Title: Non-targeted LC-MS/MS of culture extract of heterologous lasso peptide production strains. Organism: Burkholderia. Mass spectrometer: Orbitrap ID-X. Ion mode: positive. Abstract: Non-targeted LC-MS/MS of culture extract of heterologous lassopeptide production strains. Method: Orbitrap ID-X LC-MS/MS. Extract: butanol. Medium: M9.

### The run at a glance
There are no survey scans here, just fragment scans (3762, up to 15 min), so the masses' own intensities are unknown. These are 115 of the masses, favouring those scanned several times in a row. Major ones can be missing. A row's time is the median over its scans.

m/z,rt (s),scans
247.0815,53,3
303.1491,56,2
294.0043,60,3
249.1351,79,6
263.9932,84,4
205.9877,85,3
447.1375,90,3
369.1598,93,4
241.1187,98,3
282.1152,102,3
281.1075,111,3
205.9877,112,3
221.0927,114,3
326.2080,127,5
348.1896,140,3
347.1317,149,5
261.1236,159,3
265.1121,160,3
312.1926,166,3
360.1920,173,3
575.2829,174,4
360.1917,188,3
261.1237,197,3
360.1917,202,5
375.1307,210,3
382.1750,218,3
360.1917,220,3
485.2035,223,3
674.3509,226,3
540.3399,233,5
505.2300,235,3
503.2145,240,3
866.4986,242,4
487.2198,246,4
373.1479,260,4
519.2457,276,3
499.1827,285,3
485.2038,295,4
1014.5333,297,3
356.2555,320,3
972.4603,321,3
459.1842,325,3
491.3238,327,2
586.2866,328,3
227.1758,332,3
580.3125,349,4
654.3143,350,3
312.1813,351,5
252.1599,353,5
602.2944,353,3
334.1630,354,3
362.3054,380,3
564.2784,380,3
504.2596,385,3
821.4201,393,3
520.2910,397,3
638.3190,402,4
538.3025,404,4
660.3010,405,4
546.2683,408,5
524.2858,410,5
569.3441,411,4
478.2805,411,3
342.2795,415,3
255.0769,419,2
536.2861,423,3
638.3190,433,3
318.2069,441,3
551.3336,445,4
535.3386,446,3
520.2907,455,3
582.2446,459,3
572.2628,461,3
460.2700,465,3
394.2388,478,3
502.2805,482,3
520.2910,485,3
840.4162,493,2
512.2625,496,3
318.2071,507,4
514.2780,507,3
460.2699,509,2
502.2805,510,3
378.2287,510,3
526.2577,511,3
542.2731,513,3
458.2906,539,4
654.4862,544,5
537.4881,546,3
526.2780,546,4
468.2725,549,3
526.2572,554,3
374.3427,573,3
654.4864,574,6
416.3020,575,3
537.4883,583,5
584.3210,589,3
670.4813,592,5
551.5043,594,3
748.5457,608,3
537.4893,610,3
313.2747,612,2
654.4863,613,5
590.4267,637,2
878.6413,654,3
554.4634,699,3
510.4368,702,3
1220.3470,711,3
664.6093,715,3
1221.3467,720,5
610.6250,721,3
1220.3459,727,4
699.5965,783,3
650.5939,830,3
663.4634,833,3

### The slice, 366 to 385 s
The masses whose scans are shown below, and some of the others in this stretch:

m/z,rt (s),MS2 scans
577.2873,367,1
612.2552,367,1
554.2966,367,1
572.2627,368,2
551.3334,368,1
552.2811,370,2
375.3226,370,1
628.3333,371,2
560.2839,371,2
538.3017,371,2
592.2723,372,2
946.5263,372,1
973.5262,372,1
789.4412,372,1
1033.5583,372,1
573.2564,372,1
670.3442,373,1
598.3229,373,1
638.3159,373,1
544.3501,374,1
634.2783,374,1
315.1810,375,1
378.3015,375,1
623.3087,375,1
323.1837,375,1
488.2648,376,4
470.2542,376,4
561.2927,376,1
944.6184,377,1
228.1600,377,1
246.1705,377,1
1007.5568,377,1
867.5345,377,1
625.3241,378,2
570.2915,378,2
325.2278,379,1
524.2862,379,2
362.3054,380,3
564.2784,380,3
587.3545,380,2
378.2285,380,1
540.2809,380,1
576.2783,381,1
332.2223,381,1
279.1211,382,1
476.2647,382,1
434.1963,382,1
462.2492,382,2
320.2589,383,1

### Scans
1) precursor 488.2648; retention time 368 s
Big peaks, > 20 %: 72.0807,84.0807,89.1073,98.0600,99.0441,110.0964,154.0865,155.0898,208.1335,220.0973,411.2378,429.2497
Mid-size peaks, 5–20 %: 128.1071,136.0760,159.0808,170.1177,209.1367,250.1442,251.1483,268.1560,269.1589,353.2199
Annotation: C27H38NO7+; most likely C27H37NO7 as [M+H]+. No structure assigned. (p = 0.74).
Assigned peaks:
- m/z 72.0807 C4H10N+
- m/z 84.0807 C5H10N+
- m/z 98.0600 C5H8NO+
- m/z 99.0441 C5H7O2+
- m/z 110.0964 C7H12N+
- m/z 128.1071 C7H14NO+
- m/z 136.0760 C8H10NO+
- m/z 154.0865 C8H12NO2+
- m/z 159.0808 C11H11O+
- m/z 170.1177 C9H16NO2+
- m/z 208.1335 C12H18NO2+
- m/z 220.0973 C12H14NO3+
- m/z 250.1442 C14H20NO3+
- m/z 251.1483 C11H23O6+
- m/z 269.1589 C11H25O7+
- m/z 353.2199 C19H31NO5+•
- m/z 411.2378 C22H35O7+ loss of C5H3N
- m/z 429.2497 C25H35NO5+•

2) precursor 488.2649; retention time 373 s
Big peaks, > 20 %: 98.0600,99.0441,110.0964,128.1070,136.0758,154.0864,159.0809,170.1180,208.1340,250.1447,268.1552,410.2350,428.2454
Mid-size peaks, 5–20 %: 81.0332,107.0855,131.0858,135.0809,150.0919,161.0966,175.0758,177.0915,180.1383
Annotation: Ion formula C27H38NO7+; adduct and structure open. (p = 1.00).
Assigned peaks:
- m/z 81.0332 C5H5O+
- m/z 98.0600 C5H8NO+
- m/z 99.0441 C5H7O2+
- m/z 107.0855 C8H11+
- m/z 110.0964 C7H12N+
- m/z 128.1070 C7H14NO+
- m/z 131.0858 C10H11+
- m/z 135.0809 C9H11O+
- m/z 136.0758 C8H10NO+
- m/z 150.0919 C9H12NO+
- m/z 154.0864 C8H12NO2+
- m/z 159.0809 C11H11O+
- m/z 161.0966 C11H13O+
- m/z 170.1180 C9H16NO2+
- m/z 175.0758 C11H11O2+
- m/z 177.0915 C11H13O2+
- m/z 180.1383 C11H18NO+
- m/z 208.1340 C12H18NO2+
- m/z 250.1447 C14H20NO3+
- m/z 268.1552 C14H22NO4+

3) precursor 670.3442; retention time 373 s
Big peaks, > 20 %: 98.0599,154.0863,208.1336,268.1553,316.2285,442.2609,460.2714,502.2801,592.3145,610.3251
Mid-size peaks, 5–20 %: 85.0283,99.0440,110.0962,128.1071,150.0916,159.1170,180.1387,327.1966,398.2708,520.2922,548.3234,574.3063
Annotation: C33H52NO13+; most likely C33H51NO13 as [M+H]+. No structure assigned. (p = 0.85).
Assigned peaks:
- m/z 85.0283 C4H5O2+
- m/z 98.0599 C5H8NO+
- m/z 99.0440 C5H7O2+
- m/z 110.0962 C7H12N+
- m/z 128.1071 C7H14NO+
- m/z 150.0916 C9H12NO+
- m/z 154.0863 C8H12NO2+
- m/z 159.1170 C12H15+
- m/z 180.1387 C11H18NO+
- m/z 208.1336 C12H18NO2+
- m/z 268.1553 C14H22NO4+
- m/z 327.1966 C21H27O3+
- m/z 502.2801 C28H40NO7+
- m/z 520.2922 C28H42NO8+
- m/z 548.3234 C30H46NO8+

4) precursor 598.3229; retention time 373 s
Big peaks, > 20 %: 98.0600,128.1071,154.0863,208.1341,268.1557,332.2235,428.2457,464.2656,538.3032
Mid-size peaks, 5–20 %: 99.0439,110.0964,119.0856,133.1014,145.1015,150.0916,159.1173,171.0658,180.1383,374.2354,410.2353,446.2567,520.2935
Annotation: Ion formula C30H48NO11+; adduct and structure open.

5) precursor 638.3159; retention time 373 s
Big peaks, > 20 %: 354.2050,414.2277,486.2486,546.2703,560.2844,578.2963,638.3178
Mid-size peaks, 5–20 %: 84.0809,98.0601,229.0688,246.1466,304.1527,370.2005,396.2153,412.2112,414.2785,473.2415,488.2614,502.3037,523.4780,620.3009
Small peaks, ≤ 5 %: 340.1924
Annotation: Low-mass fragments fit 98.0601 C5H8NO+, 84.0809 C5H10N+. Commonly read as 84.0809 (lysine or pipecolate immonium), though other structures fit. No formula scored well. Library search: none.

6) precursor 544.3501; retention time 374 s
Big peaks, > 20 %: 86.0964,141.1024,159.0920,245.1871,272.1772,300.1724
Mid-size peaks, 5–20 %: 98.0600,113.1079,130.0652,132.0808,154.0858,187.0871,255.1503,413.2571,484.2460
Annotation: C29H46N5O5+; most likely C29H45N5O5 as [M+H]+. No structure assigned. (p = 0.99).
Assigned peaks:
- m/z 86.0964 C5H12N+
- m/z 98.0600 C5H8NO+
- m/z 113.1079 C6H13N2+
- m/z 130.0652 C9H8N+
- m/z 132.0808 C9H10N+
- m/z 141.1024 C7H13N2O+
- m/z 154.0858 C8H12NO2+
- m/z 159.0920 C10H11N2+
- m/z 187.0871 C11H11N2O+
- m/z 272.1772 C18H24O2+•
- m/z 300.1724 C19H24O3+•

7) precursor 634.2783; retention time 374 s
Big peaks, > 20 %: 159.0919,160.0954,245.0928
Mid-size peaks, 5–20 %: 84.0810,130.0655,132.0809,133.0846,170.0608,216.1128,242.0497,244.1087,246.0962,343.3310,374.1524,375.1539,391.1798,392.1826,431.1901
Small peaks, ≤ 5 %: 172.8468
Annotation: C35H36N7O5+; most likely C35H35N7O5 as [M+H]+. No structure assigned. (p = 0.94). Likely class: Polypeptides.
Assigned peaks:
- m/z 84.0810 C5H10N+
- m/z 130.0655 C9H8N+
- m/z 132.0809 C9H10N+
- m/z 159.0919 C10H11N2+
- m/z 170.0608 C11H8NO+
- m/z 216.1128 C12H14N3O+
- m/z 244.1087 C13H14N3O2+
- m/z 245.0928 C13H13N2O3+
- m/z 246.0962 C8H14N4O5+•
- m/z 391.1798 C27H23N2O+
- m/z 392.1826 C20H22N7O2+

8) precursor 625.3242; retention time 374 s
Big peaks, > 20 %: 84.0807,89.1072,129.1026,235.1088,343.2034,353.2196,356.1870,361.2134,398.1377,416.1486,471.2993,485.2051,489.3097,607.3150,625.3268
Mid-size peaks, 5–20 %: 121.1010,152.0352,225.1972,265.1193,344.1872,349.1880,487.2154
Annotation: Best formula C36H43F3N2O4 as [M+H]+; not identified further.
Assigned peaks:
- m/z 84.0807 C5H10N+
- m/z 89.1072 C4H13N2+
- m/z 121.1010 C9H13+
- m/z 129.1026 C6H13N2O+
- m/z 235.1088 C9H16FN2O4+
- m/z 343.2034 C17H28FN2O4+
- m/z 344.1872 C23H24N2O+•
- m/z 349.1880 C20H24F3N2+
- m/z 353.2196 C20H28F3N2+
- m/z 356.1870 C21H26NO4+
- m/z 398.1377 C23H19F3NO2+
- m/z 485.2051 C27H28F3N2O3+
- m/z 487.2154 C30H30FNO4+•
- m/z 607.3150 C36H42F3N2O3+ loss of H2O
- m/z 625.3268 precursor

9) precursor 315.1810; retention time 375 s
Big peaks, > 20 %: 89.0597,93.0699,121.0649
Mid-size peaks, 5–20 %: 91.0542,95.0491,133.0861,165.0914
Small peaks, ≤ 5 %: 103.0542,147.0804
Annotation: Ion formula C16H27O6+; adduct and structure open. (p = 1.00). Likely class: Phenol ethers.
Assigned peaks:
- m/z 89.0597 C4H9O2+
- m/z 91.0542 C7H7+
- m/z 93.0699 C7H9+
- m/z 95.0491 C6H7O+
- m/z 103.0542 C8H7+
- m/z 121.0649 C8H9O+
- m/z 133.0861 C6H13O3+
- m/z 147.0804 C10H11O+
- m/z 165.0914 C10H13O2+

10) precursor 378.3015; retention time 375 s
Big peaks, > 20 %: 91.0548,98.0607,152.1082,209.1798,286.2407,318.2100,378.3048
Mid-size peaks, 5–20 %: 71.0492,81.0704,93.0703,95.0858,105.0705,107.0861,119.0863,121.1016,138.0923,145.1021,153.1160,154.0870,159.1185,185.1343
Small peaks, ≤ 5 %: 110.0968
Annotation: Tentative composition C23H40NO3+. (p = 0.64).
Assigned peaks:
- m/z 71.0492 C4H7O+
- m/z 81.0704 C6H9+
- m/z 91.0548 C7H7+
- m/z 93.0703 C7H9+
- m/z 95.0858 C7H11+
- m/z 98.0607 C5H8NO+
- m/z 105.0705 C8H9+
- m/z 107.0861 C8H11+
- m/z 110.0968 C7H12N+
- m/z 119.0863 C9H11+
- m/z 121.1016 C9H13+
- m/z 138.0923 C8H12NO+
- m/z 145.1021 C11H13+
- m/z 154.0870 C8H12NO2+
- m/z 378.3048 precursor

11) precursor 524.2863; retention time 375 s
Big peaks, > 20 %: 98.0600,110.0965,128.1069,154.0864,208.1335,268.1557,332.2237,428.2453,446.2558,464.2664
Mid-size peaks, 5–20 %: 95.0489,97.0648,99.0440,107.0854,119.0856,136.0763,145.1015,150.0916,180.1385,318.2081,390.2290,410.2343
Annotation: C27H42NO9+; most likely C27H41NO9 as [M+H]+. No structure assigned. (p = 0.89).
Structure candidates, most likely first:
- CC(=O)OC(C)C=CC(=O)NC1CC(C)C(CC=C(C)C=CC2OC(C)(O)C(O)C3(CO3)C2O)OC1C as [M+H]+ 0.18
- CC(=O)OC(C)C=CC(=O)NC1CC(C)C(CC=C(C)C=CC2OC(C)(O)C(O)C(O)(CO)C2O)OC1C as [M+H-H2O]+ 0.09
- not listed 0.73
Assigned peaks:
- m/z 95.0489 C6H7O+
- m/z 97.0648 C6H9O+
- m/z 98.0600 C5H8NO+
- m/z 99.0440 C5H7O2+
- m/z 107.0854 C8H11+
- m/z 110.0965 C7H12N+
- m/z 119.0856 C9H11+
- m/z 128.1069 C7H14NO+
- m/z 136.0763 C8H10NO+
- m/z 145.1015 C11H13+
- m/z 150.0916 C9H12NO+
- m/z 154.0864 C8H12NO2+
- m/z 180.1385 C11H18NO+
- m/z 208.1335 C12H18NO2+
- m/z 390.2290 C22H32NO5+

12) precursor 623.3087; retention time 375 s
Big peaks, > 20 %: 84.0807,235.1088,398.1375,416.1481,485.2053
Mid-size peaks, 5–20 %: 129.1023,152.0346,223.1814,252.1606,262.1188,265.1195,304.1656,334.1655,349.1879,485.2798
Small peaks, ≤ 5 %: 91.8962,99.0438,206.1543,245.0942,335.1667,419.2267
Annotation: Low-mass fragments fit 129.1023 C6H13N2O+, 84.0807 C5H10N+. Commonly read as 84.0807 (lysine or pipecolate immonium), though other structures fit. No formula scored well. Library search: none.

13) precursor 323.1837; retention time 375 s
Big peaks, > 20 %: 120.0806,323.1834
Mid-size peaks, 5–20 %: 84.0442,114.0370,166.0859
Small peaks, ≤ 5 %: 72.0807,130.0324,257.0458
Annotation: Low-mass fragments fit 120.0806 C8H10N+, 84.0442 C4H6NO+, 72.0807 C4H10N+. Commonly read as 120.0806 (phenylalanine immonium), 84.0442 (glutamate or glutamine fragment), though other structures fit. No formula scored well. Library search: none.

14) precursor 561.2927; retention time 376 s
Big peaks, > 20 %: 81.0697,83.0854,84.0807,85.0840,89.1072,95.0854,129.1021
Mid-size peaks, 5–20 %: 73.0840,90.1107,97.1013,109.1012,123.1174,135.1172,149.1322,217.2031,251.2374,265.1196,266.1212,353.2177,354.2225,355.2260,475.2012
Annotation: Low-mass fragments fit 149.1322 C11H17+, 135.1172 C10H15+, 129.1021 C6H13N2O+, 123.1174 C9H15+, 109.1012 C8H13+, 97.1013 C7H13+, 95.0854 C7H11+, 89.1072 C4H13N2+, 84.0807 C5H10N+, 83.0854 C6H11+, 81.0697 C6H9+. Commonly read as 84.0807 (lysine or pipecolate immonium), though other structures fit. No formula scored well. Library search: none.

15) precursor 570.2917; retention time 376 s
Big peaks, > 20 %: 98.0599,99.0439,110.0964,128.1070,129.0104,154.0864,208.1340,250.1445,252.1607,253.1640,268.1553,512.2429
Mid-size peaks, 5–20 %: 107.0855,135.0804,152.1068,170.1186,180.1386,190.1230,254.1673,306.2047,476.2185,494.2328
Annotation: Tentative composition C28H44NO11+. (p = 0.82).
Assigned peaks:
- m/z 98.0599 C5H8NO+
- m/z 99.0439 C5H7O2+
- m/z 107.0855 C8H11+
- m/z 110.0964 C7H12N+
- m/z 128.1070 C7H14NO+
- m/z 135.0804 C9H11O+
- m/z 152.1068 C9H14NO+
- m/z 154.0864 C8H12NO2+
- m/z 170.1186 C9H16NO2+
- m/z 180.1386 C11H18NO+
- m/z 190.1230 C12H16NO+
- m/z 208.1340 C12H18NO2+
- m/z 250.1445 C14H20NO3+
- m/z 253.1640 C11H25O6+
- m/z 254.1673 C18H22O+•
- m/z 268.1553 C14H22NO4+

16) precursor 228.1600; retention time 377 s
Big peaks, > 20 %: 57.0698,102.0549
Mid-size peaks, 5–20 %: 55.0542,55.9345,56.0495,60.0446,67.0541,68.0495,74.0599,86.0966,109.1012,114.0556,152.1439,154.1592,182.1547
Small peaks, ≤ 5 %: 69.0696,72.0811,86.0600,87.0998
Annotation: C12H22NO3+; most likely C12H21NO3 as [M+H]+. No structure assigned. (p = 0.97). Likely class: Carboxylic acids and derivatives.
Assigned peaks:
- m/z 55.0542 C4H7+
- m/z 56.0495 C3H6N+
- m/z 57.0698 C4H9+
- m/z 60.0446 C2H6NO+
- m/z 67.0541 C5H7+
- m/z 68.0495 C4H6N+
- m/z 69.0696 C5H9+
- m/z 72.0811 C4H10N+
- m/z 74.0599 C3H8NO+
- m/z 86.0600 C4H8NO+
- m/z 86.0966 C5H12N+
- m/z 102.0549 C4H8NO2+
- m/z 109.1012 C8H13+
- m/z 114.0556 C5H8NO2+
- m/z 152.1439 C10H18N+ loss of C2H4O3
- m/z 154.1592 C10H20N+ loss of C2H2O3
- m/z 182.1547 C11H20NO+ loss of CH2O2

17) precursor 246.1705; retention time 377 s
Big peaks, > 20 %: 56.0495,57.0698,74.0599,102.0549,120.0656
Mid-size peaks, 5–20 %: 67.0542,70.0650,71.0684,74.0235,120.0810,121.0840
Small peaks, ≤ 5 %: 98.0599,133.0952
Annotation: Ion formula C12H24NO4+; adduct and structure open. (p = 1.00). Likely class: Carboxylic acids and derivatives.
Assigned peaks:
- m/z 56.0495 C3H6N+
- m/z 57.0698 C4H9+
- m/z 67.0542 C5H7+
- m/z 70.0650 C4H8N+
- m/z 74.0235 C2H4NO2+
- m/z 74.0599 C3H8NO+
- m/z 98.0599 C5H8NO+
- m/z 102.0549 C4H8NO2+
- m/z 120.0656 C4H10NO3+
- m/z 120.0810 C8H10N+

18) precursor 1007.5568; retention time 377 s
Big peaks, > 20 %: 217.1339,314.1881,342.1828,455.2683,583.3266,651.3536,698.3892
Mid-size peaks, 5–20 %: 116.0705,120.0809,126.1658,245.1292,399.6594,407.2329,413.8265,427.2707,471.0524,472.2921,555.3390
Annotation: Low-mass fragments fit 120.0809 C8H10N+, 116.0705 C5H10NO2+. Commonly read as 120.0809 (phenylalanine immonium), though other structures fit. No formula scored well. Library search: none.

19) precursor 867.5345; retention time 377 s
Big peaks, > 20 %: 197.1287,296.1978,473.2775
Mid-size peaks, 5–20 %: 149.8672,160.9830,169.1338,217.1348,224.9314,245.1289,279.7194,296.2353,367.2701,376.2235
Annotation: Tentative composition C45H71N8O9+. (p = 0.66).
Assigned peaks:
- m/z 160.9830 C3HN2O6+
- m/z 169.1338 C9H17N2O+
- m/z 197.1287 C10H17N2O2+
- m/z 245.1289 C14H17N2O2+
- m/z 296.1978 C15H26N3O3+

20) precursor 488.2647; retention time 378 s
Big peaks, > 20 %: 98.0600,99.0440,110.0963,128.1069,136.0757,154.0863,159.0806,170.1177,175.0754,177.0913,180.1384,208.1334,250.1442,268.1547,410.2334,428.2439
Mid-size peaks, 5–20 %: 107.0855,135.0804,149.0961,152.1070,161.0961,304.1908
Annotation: Ion formula C27H38NO7+; adduct and structure open. (p = 1.00).
Assigned peaks:
- m/z 98.0600 C5H8NO+
- m/z 99.0440 C5H7O2+
- m/z 107.0855 C8H11+
- m/z 110.0963 C7H12N+
- m/z 128.1069 C7H14NO+
- m/z 135.0804 C9H11O+
- m/z 136.0757 C8H10NO+
- m/z 149.0961 C10H13O+
- m/z 152.1070 C9H14NO+
- m/z 154.0863 C8H12NO2+
- m/z 159.0806 C11H11O+
- m/z 161.0961 C11H13O+
- m/z 170.1177 C9H16NO2+
- m/z 175.0754 C11H11O2+
- m/z 177.0913 C11H13O2+
- m/z 180.1384 C11H18NO+
- m/z 208.1334 C12H18NO2+
- m/z 250.1442 C14H20NO3+
- m/z 268.1547 C14H22NO4+
- m/z 304.1908 C18H26NO3+
- m/z 410.2334 C25H32NO4+ loss of C2H6O3
- m/z 428.2439 C25H34NO5+ loss of C2H4O2

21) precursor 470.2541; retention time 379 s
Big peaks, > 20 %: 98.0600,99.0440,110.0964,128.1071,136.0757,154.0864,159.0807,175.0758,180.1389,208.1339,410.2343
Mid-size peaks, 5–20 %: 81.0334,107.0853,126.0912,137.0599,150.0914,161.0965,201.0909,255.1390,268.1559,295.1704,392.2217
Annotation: Ion formula C27H36NO6+; adduct and structure open. (p = 0.99).
Assigned peaks:
- m/z 81.0334 C5H5O+
- m/z 98.0600 C5H8NO+
- m/z 99.0440 C5H7O2+
- m/z 107.0853 C8H11+
- m/z 110.0964 C7H12N+
- m/z 126.0912 C7H12NO+
- m/z 128.1071 C7H14NO+
- m/z 136.0757 C8H10NO+
- m/z 137.0599 C8H9O2+
- m/z 150.0914 C9H12NO+
- m/z 154.0864 C8H12NO2+
- m/z 159.0807 C11H11O+
- m/z 161.0965 C11H13O+
- m/z 175.0758 C11H11O2+
- m/z 180.1389 C11H18NO+
- m/z 201.0909 C13H13O2+
- m/z 208.1339 C12H18NO2+
- m/z 295.1704 C20H23O2+
- m/z 392.2217 C25H30NO3+ loss of C2H6O3

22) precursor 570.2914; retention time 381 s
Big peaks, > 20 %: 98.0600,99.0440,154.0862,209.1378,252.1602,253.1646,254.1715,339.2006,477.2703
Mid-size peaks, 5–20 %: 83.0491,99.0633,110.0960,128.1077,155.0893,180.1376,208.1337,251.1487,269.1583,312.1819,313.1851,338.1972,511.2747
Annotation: Tentative composition C28H44NO11+. (p = 0.82).
Assigned peaks:
- m/z 83.0491 C5H7O+
- m/z 98.0600 C5H8NO+
- m/z 99.0440 C5H7O2+
- m/z 110.0960 C7H12N+
- m/z 128.1077 C7H14NO+
- m/z 154.0862 C8H12NO2+
- m/z 180.1376 C11H18NO+
- m/z 208.1337 C12H18NO2+
- m/z 209.1378 C9H21O5+
- m/z 251.1487 C11H23O6+
- m/z 252.1602 C14H22NO3+
- m/z 253.1646 C11H25O6+
- m/z 313.1851 C13H29O8+
- m/z 338.1972 C18H28NO5+
- m/z 339.2006 C15H31O8+
- m/z 477.2703 C23H41O10+ loss of C5H3NO

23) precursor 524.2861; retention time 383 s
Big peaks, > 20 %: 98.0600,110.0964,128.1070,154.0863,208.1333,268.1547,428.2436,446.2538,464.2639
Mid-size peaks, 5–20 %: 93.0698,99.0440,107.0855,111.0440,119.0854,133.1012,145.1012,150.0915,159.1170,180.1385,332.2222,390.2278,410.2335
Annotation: C27H42NO9+; most likely C27H41NO9 as [M+H]+. No structure assigned. (p = 0.89).
Structure candidates, most likely first:
- CC(=O)OC(C)C=CC(=O)NC1CC(C)C(CC=C(C)C=CC2OC(C)(O)C(O)C3(CO3)C2O)OC1C as [M+H]+ 0.18
- CC(=O)OC(C)C=CC(=O)NC1CC(C)C(CC=C(C)C=CC2OC(C)(O)C(O)C(O)(CO)C2O)OC1C as [M+H-H2O]+ 0.09
- not listed 0.73
Assigned peaks:
- m/z 93.0698 C7H9+
- m/z 98.0600 C5H8NO+
- m/z 99.0440 C5H7O2+
- m/z 107.0855 C8H11+
- m/z 110.0964 C7H12N+
- m/z 111.0440 C6H7O2+
- m/z 119.0854 C9H11+
- m/z 128.1070 C7H14NO+
- m/z 133.1012 C10H13+
- m/z 145.1012 C11H13+
- m/z 150.0915 C9H12NO+
- m/z 154.0863 C8H12NO2+
- m/z 159.1170 C12H15+
- m/z 180.1385 C11H18NO+
- m/z 208.1333 C12H18NO2+
- m/z 268.1547 C14H22NO4+
- m/z 332.2222 C20H30NO3+
- m/z 390.2278 C22H32NO5+
- m/z 410.2335 C25H32NO4+
- m/z 428.2436 C25H34NO5+
- m/z 446.2538 C25H36NO6+ loss of C2H6O3
- m/z 464.2639 C25H38NO7+ loss of C2H4O2

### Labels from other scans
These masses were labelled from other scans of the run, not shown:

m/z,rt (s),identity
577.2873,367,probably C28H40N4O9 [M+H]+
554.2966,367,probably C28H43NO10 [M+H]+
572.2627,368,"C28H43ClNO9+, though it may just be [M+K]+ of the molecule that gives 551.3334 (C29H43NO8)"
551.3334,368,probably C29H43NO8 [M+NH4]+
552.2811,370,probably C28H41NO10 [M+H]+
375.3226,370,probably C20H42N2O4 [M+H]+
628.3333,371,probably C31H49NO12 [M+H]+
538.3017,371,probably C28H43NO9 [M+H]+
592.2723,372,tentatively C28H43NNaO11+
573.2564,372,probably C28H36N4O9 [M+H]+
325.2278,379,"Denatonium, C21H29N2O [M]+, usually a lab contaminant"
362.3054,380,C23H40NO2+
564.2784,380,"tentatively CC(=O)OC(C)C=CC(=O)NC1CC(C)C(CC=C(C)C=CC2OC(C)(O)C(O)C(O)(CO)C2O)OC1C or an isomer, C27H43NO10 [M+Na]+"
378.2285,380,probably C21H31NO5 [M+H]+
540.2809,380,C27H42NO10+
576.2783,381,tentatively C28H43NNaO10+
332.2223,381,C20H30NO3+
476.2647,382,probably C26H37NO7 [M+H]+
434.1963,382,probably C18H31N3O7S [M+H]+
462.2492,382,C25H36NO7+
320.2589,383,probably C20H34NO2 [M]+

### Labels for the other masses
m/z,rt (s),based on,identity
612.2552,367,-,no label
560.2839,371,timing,probably [M+Na]+ of the molecule that gives 538.3017 (C28H43NO9)
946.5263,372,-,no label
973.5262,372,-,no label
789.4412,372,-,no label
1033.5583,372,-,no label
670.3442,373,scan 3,probably C33H51NO13 [M+H]+
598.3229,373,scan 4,probably C30H48NO11+
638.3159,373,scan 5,no label
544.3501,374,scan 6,probably C29H45N5O5 [M+H]+
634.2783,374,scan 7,probably C35H35N7O5 [M+H]+
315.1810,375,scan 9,C16H27O6+
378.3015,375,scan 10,tentatively C23H40NO3+
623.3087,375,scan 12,no label
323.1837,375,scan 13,no label
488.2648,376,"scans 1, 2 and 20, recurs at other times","probably C27H37NO7 [M+H]+ (perhaps background, or a peak's tail)"
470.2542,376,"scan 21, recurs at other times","C27H36NO6+ (perhaps background, or a peak's tail)"
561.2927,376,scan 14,no label
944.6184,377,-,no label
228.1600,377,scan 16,probably C12H21NO3 [M+H]+
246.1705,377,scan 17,C12H24NO4+
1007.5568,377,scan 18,no label
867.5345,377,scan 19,tentatively C45H71N8O9+
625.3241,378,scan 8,probably C36H43F3N2O4 [M+H]+
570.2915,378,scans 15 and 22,tentatively C28H44NO11+
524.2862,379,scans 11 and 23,probably C27H41NO9 [M+H]+
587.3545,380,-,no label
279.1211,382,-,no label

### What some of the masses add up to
- At 371 s, 2 masses probably come from one molecule, C28H43NO9: 538.3017 [M+H]+ and 560.2839 [M+Na]+.